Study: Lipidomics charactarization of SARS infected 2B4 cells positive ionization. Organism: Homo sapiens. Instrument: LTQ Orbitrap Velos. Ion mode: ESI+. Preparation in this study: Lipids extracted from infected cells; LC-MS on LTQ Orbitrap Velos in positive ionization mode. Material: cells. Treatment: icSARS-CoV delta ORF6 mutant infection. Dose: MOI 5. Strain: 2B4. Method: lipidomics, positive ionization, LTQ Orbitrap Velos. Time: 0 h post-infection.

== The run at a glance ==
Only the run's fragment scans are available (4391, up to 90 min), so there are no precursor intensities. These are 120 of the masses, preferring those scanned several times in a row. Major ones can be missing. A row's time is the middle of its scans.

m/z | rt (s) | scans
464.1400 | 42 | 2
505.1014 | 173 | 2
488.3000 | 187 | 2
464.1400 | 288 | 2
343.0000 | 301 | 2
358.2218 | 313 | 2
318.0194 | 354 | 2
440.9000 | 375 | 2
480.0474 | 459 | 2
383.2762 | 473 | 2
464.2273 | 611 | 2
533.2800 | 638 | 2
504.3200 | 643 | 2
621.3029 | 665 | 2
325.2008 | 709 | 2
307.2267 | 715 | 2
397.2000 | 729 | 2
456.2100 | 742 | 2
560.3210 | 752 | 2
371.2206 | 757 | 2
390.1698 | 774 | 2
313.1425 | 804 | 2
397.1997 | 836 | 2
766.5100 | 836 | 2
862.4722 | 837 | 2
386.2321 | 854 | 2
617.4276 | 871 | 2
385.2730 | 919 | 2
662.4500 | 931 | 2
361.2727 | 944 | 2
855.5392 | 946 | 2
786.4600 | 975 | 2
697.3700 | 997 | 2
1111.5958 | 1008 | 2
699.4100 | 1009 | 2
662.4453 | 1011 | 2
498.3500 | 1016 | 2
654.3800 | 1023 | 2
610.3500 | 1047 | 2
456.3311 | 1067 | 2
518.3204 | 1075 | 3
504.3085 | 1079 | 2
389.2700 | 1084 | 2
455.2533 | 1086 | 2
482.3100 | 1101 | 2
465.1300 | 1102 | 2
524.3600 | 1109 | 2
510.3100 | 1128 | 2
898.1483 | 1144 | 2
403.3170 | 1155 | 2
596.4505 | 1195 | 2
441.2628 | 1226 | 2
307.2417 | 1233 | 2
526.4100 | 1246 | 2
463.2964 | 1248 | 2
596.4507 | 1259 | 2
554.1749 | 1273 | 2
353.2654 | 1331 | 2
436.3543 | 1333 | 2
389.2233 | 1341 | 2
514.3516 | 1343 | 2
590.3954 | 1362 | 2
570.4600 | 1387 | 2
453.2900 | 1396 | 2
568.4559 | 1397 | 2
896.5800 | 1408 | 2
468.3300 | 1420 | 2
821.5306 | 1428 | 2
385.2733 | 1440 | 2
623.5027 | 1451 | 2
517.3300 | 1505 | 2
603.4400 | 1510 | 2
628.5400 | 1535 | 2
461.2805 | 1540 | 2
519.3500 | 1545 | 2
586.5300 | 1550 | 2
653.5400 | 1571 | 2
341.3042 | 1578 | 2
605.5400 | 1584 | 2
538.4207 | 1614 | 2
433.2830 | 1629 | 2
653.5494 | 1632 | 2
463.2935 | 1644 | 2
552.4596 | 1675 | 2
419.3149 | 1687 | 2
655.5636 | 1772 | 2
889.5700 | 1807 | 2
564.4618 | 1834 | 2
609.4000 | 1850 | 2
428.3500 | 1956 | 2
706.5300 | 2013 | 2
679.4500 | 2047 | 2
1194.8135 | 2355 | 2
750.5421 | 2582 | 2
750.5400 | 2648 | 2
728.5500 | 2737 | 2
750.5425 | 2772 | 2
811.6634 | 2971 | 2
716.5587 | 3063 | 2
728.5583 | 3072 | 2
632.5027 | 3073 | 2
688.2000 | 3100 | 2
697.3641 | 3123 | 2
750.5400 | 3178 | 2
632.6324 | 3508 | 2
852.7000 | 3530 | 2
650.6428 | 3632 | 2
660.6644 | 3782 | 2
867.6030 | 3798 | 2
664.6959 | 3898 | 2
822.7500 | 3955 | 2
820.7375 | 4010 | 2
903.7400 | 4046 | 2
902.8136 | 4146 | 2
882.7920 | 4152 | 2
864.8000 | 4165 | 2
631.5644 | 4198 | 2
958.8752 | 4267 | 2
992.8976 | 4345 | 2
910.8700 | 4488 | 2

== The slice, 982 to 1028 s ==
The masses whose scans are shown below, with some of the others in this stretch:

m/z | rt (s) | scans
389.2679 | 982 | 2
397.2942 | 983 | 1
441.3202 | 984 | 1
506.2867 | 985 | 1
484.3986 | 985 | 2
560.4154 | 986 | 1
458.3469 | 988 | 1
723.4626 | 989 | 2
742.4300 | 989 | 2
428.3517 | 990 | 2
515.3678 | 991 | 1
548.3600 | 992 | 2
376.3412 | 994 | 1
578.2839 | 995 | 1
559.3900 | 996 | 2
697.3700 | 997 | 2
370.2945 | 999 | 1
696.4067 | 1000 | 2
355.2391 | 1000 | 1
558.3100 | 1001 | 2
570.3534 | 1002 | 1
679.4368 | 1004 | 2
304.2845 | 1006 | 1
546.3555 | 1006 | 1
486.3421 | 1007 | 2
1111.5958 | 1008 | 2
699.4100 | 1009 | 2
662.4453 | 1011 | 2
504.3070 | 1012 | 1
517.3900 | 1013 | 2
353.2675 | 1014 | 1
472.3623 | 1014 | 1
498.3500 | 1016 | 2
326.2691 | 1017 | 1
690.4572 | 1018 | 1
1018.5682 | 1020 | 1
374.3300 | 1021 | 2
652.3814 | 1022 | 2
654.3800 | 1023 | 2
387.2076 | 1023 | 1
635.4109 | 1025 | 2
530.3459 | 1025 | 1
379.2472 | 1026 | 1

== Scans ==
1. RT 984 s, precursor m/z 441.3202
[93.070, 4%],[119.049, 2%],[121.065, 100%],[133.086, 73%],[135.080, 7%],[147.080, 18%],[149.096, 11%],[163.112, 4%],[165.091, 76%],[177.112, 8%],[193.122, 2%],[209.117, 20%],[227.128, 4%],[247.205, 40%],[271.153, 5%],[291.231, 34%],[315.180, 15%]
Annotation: [M+H]+ of C25H44O6; a weak lead is CCCCCCCCCc1ccc(OCCOCCOCCOCCOCCO)cc1 or something close to it. Estimated probability 0.52.
Possible structures for C25H44O6 [M+H]+ (probability): CCCCCCCCCc1ccc(OCCOCCOCCOCCOCCO)cc1 (11%); CCCCCCC(C)(C)c1ccc(OCCOCCOCCOCCOCCO)cc1 (9%); CCC(C)CCC(CC)c1ccc(OCCOCCOCCOCCOCCO)cc1 (4%); other (76%)
Peak assignments: 93.070 C7H9+; 121.065 C8H9O+; 135.080 C9H11O+; 147.080 C10H11O+; 149.096 C10H13O+; 163.112 C11H15O+; 165.091 C10H13O2+; 209.117 C12H17O3+; 247.205 C17H27O+; 271.153 C14H23O5+; 291.231 C19H31O2+; 315.180 C16H27O6+

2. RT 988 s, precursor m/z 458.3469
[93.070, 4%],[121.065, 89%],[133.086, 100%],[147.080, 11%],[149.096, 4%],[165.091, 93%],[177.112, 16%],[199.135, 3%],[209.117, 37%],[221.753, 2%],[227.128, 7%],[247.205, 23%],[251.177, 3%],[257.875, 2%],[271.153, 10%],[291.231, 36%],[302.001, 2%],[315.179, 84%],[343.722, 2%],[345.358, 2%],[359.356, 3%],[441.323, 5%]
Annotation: Comes out with scan 1, and the two masses fit one molecule, C25H44O6, as [M+H]+ there and [M+NH4]+ here. Going by this scan only: [M+NH4]+ of C25H44O6; a weak lead is CCCCCCC(C)(C)c1ccc(OCCOCCOCCOCCOCCO)cc1 or something close to it. Estimated probability 0.52. Likely class: Benzene and substituted derivatives.
Possible structures for C25H44O6 [M+NH4]+ (probability): CCCCCCC(C)(C)c1ccc(OCCOCCOCCOCCOCCO)cc1 (32%); CCCCCCCCCc1ccc(OCCOCCOCCOCCOCCO)cc1 (11%); CCCCCC(C)(CC)c1ccc(OCCOCCOCCOCCOCCO)cc1 (4%); CCC(C)CCC(CC)c1ccc(OCCOCCOCCOCCOCCO)cc1 (4%); other (49%)
Peak assignments: 121.065 C8H9O+; 147.080 C10H11O+; 165.091 C10H13O2+; 209.117 C12H17O3+; 227.128 C12H19O4+; 247.205 C17H27O+; 271.153 C14H23O5+; 315.179 C16H27O6+; 441.323 C25H45O6+ (loss of NH3)

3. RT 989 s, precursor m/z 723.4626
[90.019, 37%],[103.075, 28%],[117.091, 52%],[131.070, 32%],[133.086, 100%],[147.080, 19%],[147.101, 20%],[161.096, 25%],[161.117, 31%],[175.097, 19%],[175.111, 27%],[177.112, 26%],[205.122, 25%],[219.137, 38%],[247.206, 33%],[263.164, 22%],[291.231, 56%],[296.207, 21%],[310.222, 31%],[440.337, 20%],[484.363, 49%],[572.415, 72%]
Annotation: By mass alone: 147.101 C7H15O3+, 133.086 C6H13O3+, 131.070 C6H11O3+, 117.091 C6H13O2+, 103.075 C5H11O2+. Possible markers: 133.086 (polyethylene glycol unit). Tentative formulas, best first: C35H67N2O13+, score 0.13.

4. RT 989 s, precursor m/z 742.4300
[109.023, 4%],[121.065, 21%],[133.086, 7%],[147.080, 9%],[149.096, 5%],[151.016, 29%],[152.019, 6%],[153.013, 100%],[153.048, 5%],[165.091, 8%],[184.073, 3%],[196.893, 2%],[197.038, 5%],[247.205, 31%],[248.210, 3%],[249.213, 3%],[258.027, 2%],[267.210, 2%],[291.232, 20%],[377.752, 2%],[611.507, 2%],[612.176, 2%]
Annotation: By mass alone: 133.086 C6H13O3+, 121.065 C8H9O+.

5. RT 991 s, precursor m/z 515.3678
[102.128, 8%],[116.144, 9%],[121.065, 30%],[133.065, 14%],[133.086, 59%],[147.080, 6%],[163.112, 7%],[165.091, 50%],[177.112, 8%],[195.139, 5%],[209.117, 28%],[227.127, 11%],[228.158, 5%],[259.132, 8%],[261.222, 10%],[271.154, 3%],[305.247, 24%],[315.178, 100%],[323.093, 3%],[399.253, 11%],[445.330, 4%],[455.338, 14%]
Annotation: By mass alone: 163.112 C11H15O+, 133.086 C6H13O3+, 121.065 C8H9O+, 116.144 C7H18N+, 102.128 C6H16N+. Possible markers: 133.086 (polyethylene glycol unit).

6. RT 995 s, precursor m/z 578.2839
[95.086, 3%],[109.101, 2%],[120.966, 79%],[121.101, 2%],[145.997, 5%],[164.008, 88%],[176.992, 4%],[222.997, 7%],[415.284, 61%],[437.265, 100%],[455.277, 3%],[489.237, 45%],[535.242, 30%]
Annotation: Tentative composition C28H46NNaO8P+.
Peak assignments: 145.997 C2H6NNaO3P+; 164.008 C2H8NNaO4P+; 222.997 C4H9NaO7P+; 415.284 C26H39O4+; 437.265 C26H38NaO4+; 489.237 C25H39NaO6P+ (loss of C3H7NO2); 535.242 C26H41NaO8P+ (loss of C2H5N)

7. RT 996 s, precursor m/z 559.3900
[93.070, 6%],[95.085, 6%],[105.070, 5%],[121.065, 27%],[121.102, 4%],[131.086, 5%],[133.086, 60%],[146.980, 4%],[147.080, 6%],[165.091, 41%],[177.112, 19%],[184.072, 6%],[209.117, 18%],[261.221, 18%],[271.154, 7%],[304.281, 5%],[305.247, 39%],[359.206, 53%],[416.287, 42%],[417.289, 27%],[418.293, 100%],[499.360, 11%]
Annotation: By mass alone: 133.086 C6H13O3+, 131.086 C10H11+, 121.065 C8H9O+, 105.070 C8H9+, 95.085 C7H11+, 93.070 C7H9+. Possible markers: 133.086 (polyethylene glycol unit).

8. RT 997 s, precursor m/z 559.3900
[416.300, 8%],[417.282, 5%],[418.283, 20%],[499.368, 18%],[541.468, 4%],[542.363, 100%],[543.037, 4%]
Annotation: Precursor loses NH3 to 542.363, C2H4O2 to 499.368.

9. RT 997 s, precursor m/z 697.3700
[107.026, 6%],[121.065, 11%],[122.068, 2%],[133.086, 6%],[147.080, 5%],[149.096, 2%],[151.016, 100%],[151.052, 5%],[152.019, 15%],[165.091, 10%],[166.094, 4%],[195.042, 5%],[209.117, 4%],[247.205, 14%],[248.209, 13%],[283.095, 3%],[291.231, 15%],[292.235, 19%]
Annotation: By mass alone: 133.086 C6H13O3+, 121.065 C8H9O+.

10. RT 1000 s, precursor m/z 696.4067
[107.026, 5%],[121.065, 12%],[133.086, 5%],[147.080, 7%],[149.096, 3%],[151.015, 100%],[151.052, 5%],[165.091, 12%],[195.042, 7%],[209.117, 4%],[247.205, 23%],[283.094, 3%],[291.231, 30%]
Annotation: By mass alone: 121.065 C8H9O+. Tentative formulas, best first: C33H63NO12P+, score 0.27.

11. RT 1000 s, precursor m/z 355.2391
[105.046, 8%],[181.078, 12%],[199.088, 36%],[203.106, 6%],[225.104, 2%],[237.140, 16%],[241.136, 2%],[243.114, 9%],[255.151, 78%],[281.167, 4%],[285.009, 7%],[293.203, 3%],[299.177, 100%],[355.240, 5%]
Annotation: Reads as calcium adduct ion (CaC18H37NO3+). Estimated probability 0.71.

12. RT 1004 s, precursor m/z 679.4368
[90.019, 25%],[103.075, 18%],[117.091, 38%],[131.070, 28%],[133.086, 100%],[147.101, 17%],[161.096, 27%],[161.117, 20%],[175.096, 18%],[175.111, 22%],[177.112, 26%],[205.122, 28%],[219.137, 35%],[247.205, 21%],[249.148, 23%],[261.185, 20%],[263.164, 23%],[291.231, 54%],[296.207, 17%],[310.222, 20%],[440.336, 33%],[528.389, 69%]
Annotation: By mass alone: 131.070 C6H11O3+, 117.091 C6H13O2+, 103.075 C5H11O2+. Tentative formulas, best first: C33H63N2O12+, score 0.14.

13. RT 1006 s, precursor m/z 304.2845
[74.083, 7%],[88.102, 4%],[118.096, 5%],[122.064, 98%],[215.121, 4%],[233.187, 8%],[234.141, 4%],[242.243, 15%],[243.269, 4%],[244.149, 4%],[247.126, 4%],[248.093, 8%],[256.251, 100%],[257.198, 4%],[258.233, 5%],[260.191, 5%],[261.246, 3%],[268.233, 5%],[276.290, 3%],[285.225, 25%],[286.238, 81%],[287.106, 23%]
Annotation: The ion is C17H38NO3+. This scan alone may not settle the call. Much of the strong signal is not assigned to this ion.

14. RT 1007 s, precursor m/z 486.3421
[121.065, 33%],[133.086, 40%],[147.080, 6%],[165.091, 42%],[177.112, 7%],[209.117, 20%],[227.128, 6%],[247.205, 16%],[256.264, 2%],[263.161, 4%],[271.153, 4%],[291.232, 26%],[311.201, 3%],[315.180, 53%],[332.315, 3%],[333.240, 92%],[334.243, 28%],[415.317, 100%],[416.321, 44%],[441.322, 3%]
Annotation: C26H48NO7+; most likely C26H44O7 as [M+NH4]+. No structure assigned.

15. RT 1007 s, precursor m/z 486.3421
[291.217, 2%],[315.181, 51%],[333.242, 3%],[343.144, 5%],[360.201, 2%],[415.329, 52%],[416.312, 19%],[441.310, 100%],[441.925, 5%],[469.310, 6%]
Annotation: Tentative composition C26H48NO7+. Estimated probability 0.54.
Possible structures for C26H47NO7 [M+H]+ (probability): CCOCCNC(=O)CCC(CC(=O)CCCCCCCCCCCCCCC(=O)O)C(=O)O (13%); other (87%)
Peak assignments: 315.181 C16H27O6+; 441.310 C24H43NO6+•

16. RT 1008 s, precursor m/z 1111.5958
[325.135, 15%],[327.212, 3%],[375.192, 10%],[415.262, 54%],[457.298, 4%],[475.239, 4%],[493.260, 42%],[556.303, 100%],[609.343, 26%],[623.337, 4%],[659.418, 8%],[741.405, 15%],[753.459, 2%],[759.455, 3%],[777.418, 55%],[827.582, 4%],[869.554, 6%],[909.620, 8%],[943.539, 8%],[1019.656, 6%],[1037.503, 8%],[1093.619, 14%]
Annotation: Tentative composition C56H93N2O16P2+. Another ion of the same compound would help confirm this.

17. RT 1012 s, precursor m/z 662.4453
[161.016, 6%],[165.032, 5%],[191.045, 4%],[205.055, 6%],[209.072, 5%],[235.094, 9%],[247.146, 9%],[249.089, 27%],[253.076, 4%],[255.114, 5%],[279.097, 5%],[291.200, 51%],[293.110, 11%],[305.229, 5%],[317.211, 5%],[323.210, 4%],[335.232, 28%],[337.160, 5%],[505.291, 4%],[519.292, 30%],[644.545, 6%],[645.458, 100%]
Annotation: The ion is C34H64NO11+. This scan alone may not settle the call. Much of the strong signal is not assigned to this ion.

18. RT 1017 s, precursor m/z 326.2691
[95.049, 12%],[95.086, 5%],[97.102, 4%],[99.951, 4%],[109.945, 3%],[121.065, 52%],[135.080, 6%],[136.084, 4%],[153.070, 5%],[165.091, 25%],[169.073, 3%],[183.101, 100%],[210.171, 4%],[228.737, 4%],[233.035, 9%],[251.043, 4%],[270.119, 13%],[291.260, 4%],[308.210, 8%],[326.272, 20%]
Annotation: Tentative composition C19H36NO3+. Estimated probability 0.57.
Possible structures for C19H32O3 [M+NH4]+ (probability): 2-[2-(4-nonylphenoxy)ethoxy]ethanol, CCCCCCCCCc1ccc(OCCOCCO)cc1 (28%); other (72%)
Peak assignments: 95.049 C6H7O+; 95.086 C7H11+; 97.102 C7H13+; 121.065 C8H9O+; 135.080 C9H11O+; 165.091 C10H13O2+; 183.101 C10H15O3+; 326.272 C19H36NO3+ precursor

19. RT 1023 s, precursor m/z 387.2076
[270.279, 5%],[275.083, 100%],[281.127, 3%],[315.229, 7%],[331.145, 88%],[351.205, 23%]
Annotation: C24H32ClO2+; most likely C24H31ClO2 as [M+H]+. No structure assigned. Estimated probability 0.75.
Possible structures for C24H31ClO2 [M+H]+ (probability): CC(C)(C)C1=CC(=C2C=C(C(C)(C)C)C(=O)C(C(C)(C)C)=C2)C=C(Cl)C1=O (45%); other (55%)
Peak assignments: 275.083 C16H16ClO2+; 331.145 C20H24ClO2+ (loss of C4H8)

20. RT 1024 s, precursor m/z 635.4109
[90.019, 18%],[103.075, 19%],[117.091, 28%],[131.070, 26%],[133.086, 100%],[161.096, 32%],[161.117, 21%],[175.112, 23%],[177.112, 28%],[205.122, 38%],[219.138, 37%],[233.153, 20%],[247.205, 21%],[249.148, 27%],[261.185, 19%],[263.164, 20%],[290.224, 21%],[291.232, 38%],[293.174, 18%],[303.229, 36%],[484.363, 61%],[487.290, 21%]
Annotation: By mass alone: 161.117 C8H17O3+, 133.086 C6H13O3+, 131.070 C6H11O3+, 117.091 C6H13O2+, 103.075 C5H11O2+. Possible markers: 133.086 (polyethylene glycol unit). Tentative formulas, best first: C31H59N2O11+, score 0.15.

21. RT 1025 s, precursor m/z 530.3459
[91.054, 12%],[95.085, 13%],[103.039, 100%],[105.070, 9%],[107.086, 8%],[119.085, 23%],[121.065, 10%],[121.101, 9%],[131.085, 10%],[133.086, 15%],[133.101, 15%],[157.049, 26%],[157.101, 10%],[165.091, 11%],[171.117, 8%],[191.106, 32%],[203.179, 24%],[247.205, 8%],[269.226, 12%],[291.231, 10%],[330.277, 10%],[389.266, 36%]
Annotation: By mass alone: 171.117 C13H15+, 157.101 C12H13+, 133.101 C10H13+, 133.086 C6H13O3+, 131.085 C10H11+, 121.101 C9H13+, 121.065 C8H9O+, 119.085 C9H11+, 107.086 C8H11+, 105.070 C8H9+, 103.039 C4H7O3+, 95.085 C7H11+, 91.054 C7H7+.

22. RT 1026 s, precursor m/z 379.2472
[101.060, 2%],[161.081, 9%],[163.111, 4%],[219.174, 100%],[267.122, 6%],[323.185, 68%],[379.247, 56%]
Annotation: Tentative composition C22H35O5+. Estimated probability 0.81.
Peak assignments: 161.081 C7H13O4+; 163.111 C11H15O+; 219.174 C15H23O+; 267.122 C14H19O5+; 323.185 C18H27O5+ (loss of C4H8); 379.247 C22H35O5+ precursor

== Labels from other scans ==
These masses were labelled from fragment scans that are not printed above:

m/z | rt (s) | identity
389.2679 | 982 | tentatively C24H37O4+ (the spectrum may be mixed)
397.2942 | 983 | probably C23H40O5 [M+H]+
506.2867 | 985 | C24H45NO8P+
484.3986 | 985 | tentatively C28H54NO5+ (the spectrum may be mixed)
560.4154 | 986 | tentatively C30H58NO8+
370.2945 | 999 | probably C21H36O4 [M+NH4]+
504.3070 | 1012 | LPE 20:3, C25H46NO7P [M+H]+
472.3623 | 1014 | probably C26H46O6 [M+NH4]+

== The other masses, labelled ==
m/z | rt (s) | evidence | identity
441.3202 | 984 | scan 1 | tentatively CCCCCCCCCc1ccc(OCCOCCOCCOCCOCCO)cc1 or an isomer, C25H44O6 [M+H]+, usually a lab contaminant
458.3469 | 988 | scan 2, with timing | tentatively CCCCCCC(C)(C)c1ccc(OCCOCCOCCOCCOCCO)cc1 or an isomer, C25H44O6 [M+NH4]+, usually a lab contaminant, though it may just be [M+NH4]+ of the molecule that gives 441.3202 (tentatively CCCCCCCCCc1ccc(OCCOCCOCCOCCOCCO)cc1 or an isomer), usually a lab contaminant
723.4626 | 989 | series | probably an ethoxylated polymer, one of a series 44.026 Da apart in neutral mass
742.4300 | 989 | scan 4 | no label
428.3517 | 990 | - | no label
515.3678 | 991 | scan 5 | no label
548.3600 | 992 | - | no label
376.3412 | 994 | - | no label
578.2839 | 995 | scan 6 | tentatively C28H46NNaO8P+
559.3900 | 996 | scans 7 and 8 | no label
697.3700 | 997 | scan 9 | no label
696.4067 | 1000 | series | probably an ethoxylated polymer, one of a series 44.026 Da apart in neutral mass
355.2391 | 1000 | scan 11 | probably a calcium adduct ion
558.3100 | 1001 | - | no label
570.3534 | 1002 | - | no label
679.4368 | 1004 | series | probably an ethoxylated polymer, one of a series 44.026 Da apart in neutral mass
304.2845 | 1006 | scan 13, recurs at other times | probably C17H38NO3+ (the spectrum may be mixed) (perhaps background, or a peak's tail)
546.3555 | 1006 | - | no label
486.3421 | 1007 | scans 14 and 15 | probably C26H44O7 [M+NH4]+
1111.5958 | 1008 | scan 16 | tentatively C56H93N2O16P2+
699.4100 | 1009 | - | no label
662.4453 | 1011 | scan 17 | probably C34H64NO11+ (the spectrum may be mixed)
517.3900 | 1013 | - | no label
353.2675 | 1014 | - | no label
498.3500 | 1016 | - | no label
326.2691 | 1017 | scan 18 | tentatively C19H36NO3+
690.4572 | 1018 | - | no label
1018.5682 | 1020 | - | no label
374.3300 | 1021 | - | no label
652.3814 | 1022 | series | probably an ethoxylated polymer, one of a series 44.026 Da apart in neutral mass
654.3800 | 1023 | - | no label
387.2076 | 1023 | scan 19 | probably C24H31ClO2 [M+H]+
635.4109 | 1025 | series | probably an ethoxylated polymer, one of a series 44.026 Da apart in neutral mass
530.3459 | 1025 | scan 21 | no label
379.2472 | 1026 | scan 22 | tentatively C22H35O5+